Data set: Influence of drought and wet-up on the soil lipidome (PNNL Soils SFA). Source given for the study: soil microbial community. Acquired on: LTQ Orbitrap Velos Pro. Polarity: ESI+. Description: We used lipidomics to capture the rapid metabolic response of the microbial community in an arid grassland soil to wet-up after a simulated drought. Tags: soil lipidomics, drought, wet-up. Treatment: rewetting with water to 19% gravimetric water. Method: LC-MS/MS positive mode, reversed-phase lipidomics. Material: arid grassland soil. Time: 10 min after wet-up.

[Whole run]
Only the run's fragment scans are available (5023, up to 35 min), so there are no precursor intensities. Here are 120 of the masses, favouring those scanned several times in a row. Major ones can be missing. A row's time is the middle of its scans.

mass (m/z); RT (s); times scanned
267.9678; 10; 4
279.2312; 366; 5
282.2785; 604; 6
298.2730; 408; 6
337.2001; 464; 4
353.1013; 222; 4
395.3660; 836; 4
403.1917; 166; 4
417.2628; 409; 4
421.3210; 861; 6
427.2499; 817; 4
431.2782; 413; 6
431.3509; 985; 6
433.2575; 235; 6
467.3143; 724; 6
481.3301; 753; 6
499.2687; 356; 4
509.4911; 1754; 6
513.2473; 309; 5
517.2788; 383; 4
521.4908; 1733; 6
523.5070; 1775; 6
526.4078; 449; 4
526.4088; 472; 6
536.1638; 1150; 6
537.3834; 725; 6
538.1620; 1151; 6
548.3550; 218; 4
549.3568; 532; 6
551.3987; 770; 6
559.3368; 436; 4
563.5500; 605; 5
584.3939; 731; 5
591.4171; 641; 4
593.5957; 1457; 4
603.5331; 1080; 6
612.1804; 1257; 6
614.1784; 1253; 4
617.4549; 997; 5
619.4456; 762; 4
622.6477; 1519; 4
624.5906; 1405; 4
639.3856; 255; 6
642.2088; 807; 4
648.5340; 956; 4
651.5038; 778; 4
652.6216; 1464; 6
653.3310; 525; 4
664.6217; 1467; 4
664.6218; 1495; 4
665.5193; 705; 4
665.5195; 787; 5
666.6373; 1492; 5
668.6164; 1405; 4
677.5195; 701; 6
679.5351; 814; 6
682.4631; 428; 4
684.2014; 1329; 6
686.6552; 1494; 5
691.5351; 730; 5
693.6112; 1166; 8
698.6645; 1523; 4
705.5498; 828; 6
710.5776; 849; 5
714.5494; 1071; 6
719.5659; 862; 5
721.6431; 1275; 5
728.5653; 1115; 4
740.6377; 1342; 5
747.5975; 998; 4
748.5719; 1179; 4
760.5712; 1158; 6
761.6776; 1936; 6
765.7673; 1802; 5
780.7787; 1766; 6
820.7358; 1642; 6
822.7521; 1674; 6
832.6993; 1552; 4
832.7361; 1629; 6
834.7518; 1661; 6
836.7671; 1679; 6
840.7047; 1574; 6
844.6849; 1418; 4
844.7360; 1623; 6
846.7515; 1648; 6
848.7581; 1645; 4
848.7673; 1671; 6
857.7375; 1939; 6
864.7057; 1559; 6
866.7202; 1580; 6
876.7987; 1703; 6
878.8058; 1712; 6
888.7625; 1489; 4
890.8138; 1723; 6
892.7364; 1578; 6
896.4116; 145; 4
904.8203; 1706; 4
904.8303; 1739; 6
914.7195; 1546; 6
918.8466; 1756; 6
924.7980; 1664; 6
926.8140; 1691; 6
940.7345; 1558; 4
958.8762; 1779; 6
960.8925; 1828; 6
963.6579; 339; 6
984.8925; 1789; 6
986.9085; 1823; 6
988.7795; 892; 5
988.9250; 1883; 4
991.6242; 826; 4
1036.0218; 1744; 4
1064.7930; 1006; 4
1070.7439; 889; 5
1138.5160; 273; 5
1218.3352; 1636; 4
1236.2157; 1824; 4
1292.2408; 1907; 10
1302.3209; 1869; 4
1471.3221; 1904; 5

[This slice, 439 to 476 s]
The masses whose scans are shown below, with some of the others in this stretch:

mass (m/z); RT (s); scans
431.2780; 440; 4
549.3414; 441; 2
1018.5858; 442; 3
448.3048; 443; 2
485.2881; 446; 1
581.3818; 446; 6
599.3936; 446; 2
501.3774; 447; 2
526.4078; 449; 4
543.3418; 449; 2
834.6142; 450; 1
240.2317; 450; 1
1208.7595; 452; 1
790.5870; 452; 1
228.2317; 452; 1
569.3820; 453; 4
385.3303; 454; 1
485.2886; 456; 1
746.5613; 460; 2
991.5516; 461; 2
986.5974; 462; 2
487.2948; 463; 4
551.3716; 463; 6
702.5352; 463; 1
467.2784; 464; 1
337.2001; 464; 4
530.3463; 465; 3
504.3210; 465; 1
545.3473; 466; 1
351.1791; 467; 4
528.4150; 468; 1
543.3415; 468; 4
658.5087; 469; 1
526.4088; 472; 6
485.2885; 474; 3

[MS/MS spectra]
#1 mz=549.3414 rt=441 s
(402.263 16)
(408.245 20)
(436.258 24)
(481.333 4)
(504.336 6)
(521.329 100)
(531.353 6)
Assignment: Composition C32H45N4O4+; not identified further. This scan alone may not settle the call.

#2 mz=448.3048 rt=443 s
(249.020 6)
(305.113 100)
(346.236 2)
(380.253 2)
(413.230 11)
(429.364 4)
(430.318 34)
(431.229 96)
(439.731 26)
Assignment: Ion formula probably C26H42NO5+. This scan alone may not settle the call. Much of the strong signal is not assigned to this ion.

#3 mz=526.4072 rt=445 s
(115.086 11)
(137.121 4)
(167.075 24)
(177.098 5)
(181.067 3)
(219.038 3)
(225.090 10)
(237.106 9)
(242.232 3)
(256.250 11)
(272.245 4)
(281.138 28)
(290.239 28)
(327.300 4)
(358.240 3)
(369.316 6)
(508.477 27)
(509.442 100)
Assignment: Ion formula probably C30H56NO6+. This scan alone may not settle the call. Much of the strong signal is not assigned to this ion.

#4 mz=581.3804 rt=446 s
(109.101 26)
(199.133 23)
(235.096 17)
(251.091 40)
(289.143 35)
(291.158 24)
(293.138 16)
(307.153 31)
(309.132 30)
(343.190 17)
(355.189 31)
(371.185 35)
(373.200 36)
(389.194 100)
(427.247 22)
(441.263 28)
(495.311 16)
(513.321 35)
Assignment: Ion formula probably C36H53O6+.
Fragment ions:
109.101 C8H13+
199.133 C11H19O3+
235.096 C13H15O4+
251.091 C13H15O5+
289.143 C17H21O4+
291.158 C17H23O4+
293.138 C16H21O5+
307.153 C17H23O5+
309.132 C16H21O6+
343.190 C21H27O4+
355.189 C22H27O4+
371.185 C22H27O5+
373.200 C22H29O5+
389.194 C22H29O6+
427.247 C26H35O5+
441.263 C27H37O5+
495.311 C31H43O5+ (C5H10O lost)
513.321 C31H45O6+ (C5H8 lost)

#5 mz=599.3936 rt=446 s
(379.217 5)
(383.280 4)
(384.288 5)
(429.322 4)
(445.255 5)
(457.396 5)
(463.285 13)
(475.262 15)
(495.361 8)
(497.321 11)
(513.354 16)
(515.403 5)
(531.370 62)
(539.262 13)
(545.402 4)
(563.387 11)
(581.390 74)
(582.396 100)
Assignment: Ion formula probably C36H55O7+.

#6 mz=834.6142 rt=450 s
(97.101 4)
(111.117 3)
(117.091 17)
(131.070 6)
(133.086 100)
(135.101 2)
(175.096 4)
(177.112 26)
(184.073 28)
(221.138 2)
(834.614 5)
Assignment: C41H88NO15+; most likely C41H84O15 as [M+NH4]+. No structure assigned.
Fragment ions:
117.091 C6H13O2+
131.070 C6H11O3+
133.086 C6H13O3+
177.112 C8H17O4+
834.614 precursor

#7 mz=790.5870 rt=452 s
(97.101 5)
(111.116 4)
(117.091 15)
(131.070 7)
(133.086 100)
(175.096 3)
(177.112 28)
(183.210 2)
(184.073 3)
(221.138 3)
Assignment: C39H84NO14+; most likely C39H80O14 as [M+NH4]+. No structure assigned. Class: Organooxygen compounds.
Fragment ions:
97.101 C7H13+
117.091 C6H13O2+
131.070 C6H11O3+
133.086 C6H13O3+
177.112 C8H17O4+
Chance of each structure for C39H80O14 [M+NH4]+:
CCCCCCCCCCCCCOCCOCCOCCOCCOCCOCCOCCOCCOCCOCCOCCOCCOCCO: 0.29
CC(C)CCCCCCCCCCOCCOCCOCCOCCOCCOCCOCCOCCOCCOCCOCCOCCOCCO: 0.11
something else: 0.60

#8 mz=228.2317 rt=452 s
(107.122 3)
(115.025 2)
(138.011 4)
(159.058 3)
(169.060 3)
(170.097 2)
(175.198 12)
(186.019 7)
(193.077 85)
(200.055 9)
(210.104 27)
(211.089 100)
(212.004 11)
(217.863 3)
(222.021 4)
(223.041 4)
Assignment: Ion formula probably C14H30NO+. This scan alone may not settle the call. Much of the strong signal is not assigned to this ion.

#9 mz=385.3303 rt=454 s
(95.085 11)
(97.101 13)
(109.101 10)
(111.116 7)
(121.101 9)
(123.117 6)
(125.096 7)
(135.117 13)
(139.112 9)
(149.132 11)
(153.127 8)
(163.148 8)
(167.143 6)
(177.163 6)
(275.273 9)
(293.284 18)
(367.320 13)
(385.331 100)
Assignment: Tentatively the lipid MG 20:1 (C23H44O4, [M+H]+).
Fragment ions:
95.085 C7H11+
97.101 C7H13+
109.101 C8H13+
111.116 C8H15+
121.101 C9H13+
123.117 C9H15+
125.096 C8H13O+
135.117 C10H15+
139.112 C9H15O+
149.132 C11H17+
153.127 C10H17O+
163.148 C12H19+
167.143 C11H19O+
177.163 C13H21+
275.273 C20H35+
293.284 C20H37O+ (C3H8O3 lost)
367.320 C23H43O3+ (H2O lost)
385.331 precursor

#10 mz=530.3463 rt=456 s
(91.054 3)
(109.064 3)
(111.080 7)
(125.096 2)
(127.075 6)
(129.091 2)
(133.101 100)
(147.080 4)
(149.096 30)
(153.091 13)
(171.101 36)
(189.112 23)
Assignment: C31H48NO6+; most likely C31H44O6 as [M+NH4]+. No structure assigned.
Fragment ions:
111.080 C7H11O+
127.075 C7H11O2+
133.101 C10H13+
147.080 C10H11O+
149.096 C10H13O+
153.091 C9H13O2+
171.101 C9H15O3+
189.112 C9H17O4+

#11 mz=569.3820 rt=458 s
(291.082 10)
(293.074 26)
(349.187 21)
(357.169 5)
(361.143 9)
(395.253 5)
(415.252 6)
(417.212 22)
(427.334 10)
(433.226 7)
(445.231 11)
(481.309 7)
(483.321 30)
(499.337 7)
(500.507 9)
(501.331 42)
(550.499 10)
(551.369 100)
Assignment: Ion formula probably C35H53O6+. This scan alone may not settle the call. Much of the strong signal is not assigned to this ion.

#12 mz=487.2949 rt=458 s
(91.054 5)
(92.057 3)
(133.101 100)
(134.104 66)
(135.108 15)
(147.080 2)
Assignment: Tentative formulas, best first: C31H39N2O3+, score 0.18. By mass alone: 133.101 C10H13+, 91.054 C7H7+.

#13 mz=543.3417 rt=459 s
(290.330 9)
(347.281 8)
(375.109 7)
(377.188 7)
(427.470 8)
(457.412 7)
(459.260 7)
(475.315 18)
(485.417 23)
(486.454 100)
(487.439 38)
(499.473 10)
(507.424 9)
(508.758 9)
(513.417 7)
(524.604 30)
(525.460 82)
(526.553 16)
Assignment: Ion formula probably C31H47N2O6+. This scan alone may not settle the call. Much of the strong signal is not assigned to this ion.

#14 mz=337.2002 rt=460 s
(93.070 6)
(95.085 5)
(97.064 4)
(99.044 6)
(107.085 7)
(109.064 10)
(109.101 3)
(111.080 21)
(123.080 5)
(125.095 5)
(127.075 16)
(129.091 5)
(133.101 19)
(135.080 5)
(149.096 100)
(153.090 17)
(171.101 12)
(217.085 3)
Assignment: Ion formula probably C19H29O5+. This spectrum alone may not be enough to confirm it.
Fragment ions:
93.070 C7H9+
95.085 C7H11+
97.064 C6H9O+
99.044 C5H7O2+
107.085 C8H11+
109.064 C7H9O+
111.080 C7H11O+
123.080 C8H11O+
125.095 C8H13O+
127.075 C7H11O2+
129.091 C7H13O2+
133.101 C10H13+
135.080 C9H11O+
149.096 C10H13O+
153.090 C9H13O2+
171.101 C9H15O3+

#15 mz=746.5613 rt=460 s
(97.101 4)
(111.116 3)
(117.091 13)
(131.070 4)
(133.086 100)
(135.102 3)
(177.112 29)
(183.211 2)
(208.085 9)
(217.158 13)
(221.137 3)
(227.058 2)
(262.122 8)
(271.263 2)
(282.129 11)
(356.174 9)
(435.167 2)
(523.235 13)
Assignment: Tentatively CCCCCCCCCCCCCOCCOCCOCCOCCOCCOCCOCCOCCOCCOCCOCCOCCO or a related isomer (C37H76O13, [M+NH4]+). Class: Organooxygen compounds.
Fragment ions:
97.101 C7H13+
117.091 C6H13O2+
131.070 C6H11O3+
133.086 C6H13O3+
177.112 C8H17O4+
217.158 C15H21O+
262.122 C18H16NO+
Chance of each structure for C37H76O13 [M+NH4]+:
CCCCCCCCCCCCCOCCOCCOCCOCCOCCOCCOCCOCCOCCOCCOCCOCCO: 0.35
CC(C)CCCCCCCCCCOCCOCCOCCOCCOCCOCCOCCOCCOCCOCCOCCOCCO: 0.06
something else: 0.59

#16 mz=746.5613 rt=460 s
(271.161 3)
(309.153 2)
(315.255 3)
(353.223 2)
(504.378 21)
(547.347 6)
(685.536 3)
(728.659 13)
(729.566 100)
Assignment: Composition C37H80NO13+; not identified further. This scan alone may not settle the call.

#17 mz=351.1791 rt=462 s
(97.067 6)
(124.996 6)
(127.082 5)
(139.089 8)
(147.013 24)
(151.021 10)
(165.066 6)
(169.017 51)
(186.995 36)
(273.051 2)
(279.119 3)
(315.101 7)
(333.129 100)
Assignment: Composition C19H27O6+; not identified further. This scan alone may not settle the call. Much of the strong signal is not assigned to this ion.

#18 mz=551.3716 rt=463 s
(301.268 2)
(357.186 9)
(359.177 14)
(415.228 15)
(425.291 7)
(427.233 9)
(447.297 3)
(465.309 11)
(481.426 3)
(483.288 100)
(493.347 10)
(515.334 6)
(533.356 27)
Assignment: Ion formula probably C35H51O5+. This scan alone may not settle the call. Much of the strong signal is not assigned to this ion.

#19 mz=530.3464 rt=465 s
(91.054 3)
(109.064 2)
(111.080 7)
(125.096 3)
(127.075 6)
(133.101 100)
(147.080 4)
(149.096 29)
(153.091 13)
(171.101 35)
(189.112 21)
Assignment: C31H48NO6+; most likely C31H44O6 as [M+NH4]+. No structure assigned.
Fragment ions:
111.080 C7H11O+
127.075 C7H11O2+
133.101 C10H13+
149.096 C10H13O+
153.091 C9H13O2+
171.101 C9H15O3+
189.112 C9H17O4+

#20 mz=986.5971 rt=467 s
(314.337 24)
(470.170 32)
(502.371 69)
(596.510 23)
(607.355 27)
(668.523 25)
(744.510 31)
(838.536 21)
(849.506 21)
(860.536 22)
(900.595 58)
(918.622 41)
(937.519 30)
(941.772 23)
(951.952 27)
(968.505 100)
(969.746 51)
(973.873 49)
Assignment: Neutral losses: C3H2O3 to 900.595.

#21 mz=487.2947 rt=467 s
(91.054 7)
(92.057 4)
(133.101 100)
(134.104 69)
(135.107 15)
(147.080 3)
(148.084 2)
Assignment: Tentative formulas, best first: C31H39N2O3+, score 0.22. By mass alone: 133.101 C10H13+, 91.054 C7H7+.

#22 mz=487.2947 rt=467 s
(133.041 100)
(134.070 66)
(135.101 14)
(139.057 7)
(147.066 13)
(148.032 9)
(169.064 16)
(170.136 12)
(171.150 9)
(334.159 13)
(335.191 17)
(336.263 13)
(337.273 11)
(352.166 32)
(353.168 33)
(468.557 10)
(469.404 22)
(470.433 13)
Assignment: By mass alone: 147.066 C7H7N4+, 135.101 C6H15O3+.

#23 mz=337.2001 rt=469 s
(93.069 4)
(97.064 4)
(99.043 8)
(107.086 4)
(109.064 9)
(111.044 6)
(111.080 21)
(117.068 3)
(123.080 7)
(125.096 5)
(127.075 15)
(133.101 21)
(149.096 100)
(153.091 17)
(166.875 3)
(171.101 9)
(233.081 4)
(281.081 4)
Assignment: Tentative formulas, best first: C19H29O5+, score 0.86. If C19H29O5+: fragments: 171.101 C9H15O3+, 153.091 C9H13O2+, 149.096 C10H13O+, 133.101 C10H13+, 127.075 C7H11O2+, 125.096 C8H13O+, 123.080 C8H11O+, 111.080 C7H11O+, 111.044 C6H7O2+, 109.064 C7H9O+, 99.043 C5H7O2+.

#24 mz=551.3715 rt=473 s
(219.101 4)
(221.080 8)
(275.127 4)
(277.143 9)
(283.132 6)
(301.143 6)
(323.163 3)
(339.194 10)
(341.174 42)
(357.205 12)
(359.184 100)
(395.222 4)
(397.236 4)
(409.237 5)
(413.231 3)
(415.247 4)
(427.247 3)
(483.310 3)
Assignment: C35H51O5+; most likely C35H50O5 as [M+H]+. No structure assigned. Class: Prenol lipids.
Fragment ions:
221.080 C12H13O4+
277.143 C16H21O4+
283.132 C18H19O3+
301.143 C18H21O4+
339.194 C22H27O3+
341.174 C21H25O4+
357.205 C22H29O4+
359.184 C21H27O5+
397.236 C25H33O4+
409.237 C26H33O4+

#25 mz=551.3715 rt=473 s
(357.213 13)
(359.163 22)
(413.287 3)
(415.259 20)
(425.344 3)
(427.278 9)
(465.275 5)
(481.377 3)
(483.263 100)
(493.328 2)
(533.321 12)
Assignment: Ion formula probably C35H51O5+. This scan alone may not settle the call. Much of the strong signal is not assigned to this ion.

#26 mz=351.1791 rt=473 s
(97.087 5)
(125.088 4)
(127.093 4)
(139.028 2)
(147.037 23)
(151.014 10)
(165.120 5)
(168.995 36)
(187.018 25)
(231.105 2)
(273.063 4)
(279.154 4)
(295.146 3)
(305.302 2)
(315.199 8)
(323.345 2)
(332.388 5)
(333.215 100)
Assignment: Composition C19H27O6+; not identified further. This scan alone may not settle the call. Much of the strong signal is not assigned to this ion.

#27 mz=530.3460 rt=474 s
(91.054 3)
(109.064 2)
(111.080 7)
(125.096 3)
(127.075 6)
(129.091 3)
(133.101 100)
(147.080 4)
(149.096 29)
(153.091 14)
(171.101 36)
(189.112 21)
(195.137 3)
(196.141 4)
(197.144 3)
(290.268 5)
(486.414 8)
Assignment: C31H48NO6+; most likely C31H44O6 as [M+NH4]+. No structure assigned. Class: Benzene and substituted derivatives.
Fragment ions:
111.080 C7H11O+
127.075 C7H11O2+
133.101 C10H13+
149.096 C10H13O+
153.091 C9H13O2+
171.101 C9H15O3+
189.112 C9H17O4+
290.268 C16H36NO3+

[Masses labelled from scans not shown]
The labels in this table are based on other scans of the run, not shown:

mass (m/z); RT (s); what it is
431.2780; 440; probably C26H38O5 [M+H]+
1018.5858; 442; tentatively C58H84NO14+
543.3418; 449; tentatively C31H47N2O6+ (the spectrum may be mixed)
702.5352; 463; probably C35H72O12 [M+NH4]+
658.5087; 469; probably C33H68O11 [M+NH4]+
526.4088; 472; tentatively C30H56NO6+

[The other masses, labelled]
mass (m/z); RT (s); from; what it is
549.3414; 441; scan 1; probably C32H45N4O4+
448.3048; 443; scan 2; tentatively C26H42NO5+ (the spectrum may be mixed)
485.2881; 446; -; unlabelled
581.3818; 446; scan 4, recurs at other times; tentatively C36H53O6+ (perhaps background, or a peak's tail)
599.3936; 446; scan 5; tentatively C36H55O7+
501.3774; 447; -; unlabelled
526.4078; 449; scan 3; tentatively C30H56NO6+ (the spectrum may be mixed)
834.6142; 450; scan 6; probably C41H84O15 [M+NH4]+
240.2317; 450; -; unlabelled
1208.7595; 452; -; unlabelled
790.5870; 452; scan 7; probably C39H80O14 [M+NH4]+
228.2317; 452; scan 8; tentatively C14H30NO+ (the spectrum may be mixed)
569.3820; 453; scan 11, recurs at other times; tentatively C35H53O6+ (the spectrum may be mixed) (perhaps background, or a peak's tail)
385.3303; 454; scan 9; tentatively MG 20:1, C23H44O4 [M+H]+
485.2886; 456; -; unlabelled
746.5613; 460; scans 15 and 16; tentatively CCCCCCCCCCCCCOCCOCCOCCOCCOCCOCCOCCOCCOCCOCCOCCOCCO or an isomer, C37H76O13 [M+NH4]+, usually a lab contaminant
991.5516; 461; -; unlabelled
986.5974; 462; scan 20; unlabelled
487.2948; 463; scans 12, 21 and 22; unlabelled
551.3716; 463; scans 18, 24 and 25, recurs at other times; probably C35H50O5 [M+H]+ (perhaps background, or a peak's tail)
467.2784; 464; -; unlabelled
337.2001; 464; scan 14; tentatively C19H29O5+
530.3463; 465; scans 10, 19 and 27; probably C31H44O6 [M+NH4]+
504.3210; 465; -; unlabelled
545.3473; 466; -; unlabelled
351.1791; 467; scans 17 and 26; probably C19H27O6+ (the spectrum may be mixed)
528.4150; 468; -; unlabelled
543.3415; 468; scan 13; tentatively C31H47N2O6+ (the spectrum may be mixed)
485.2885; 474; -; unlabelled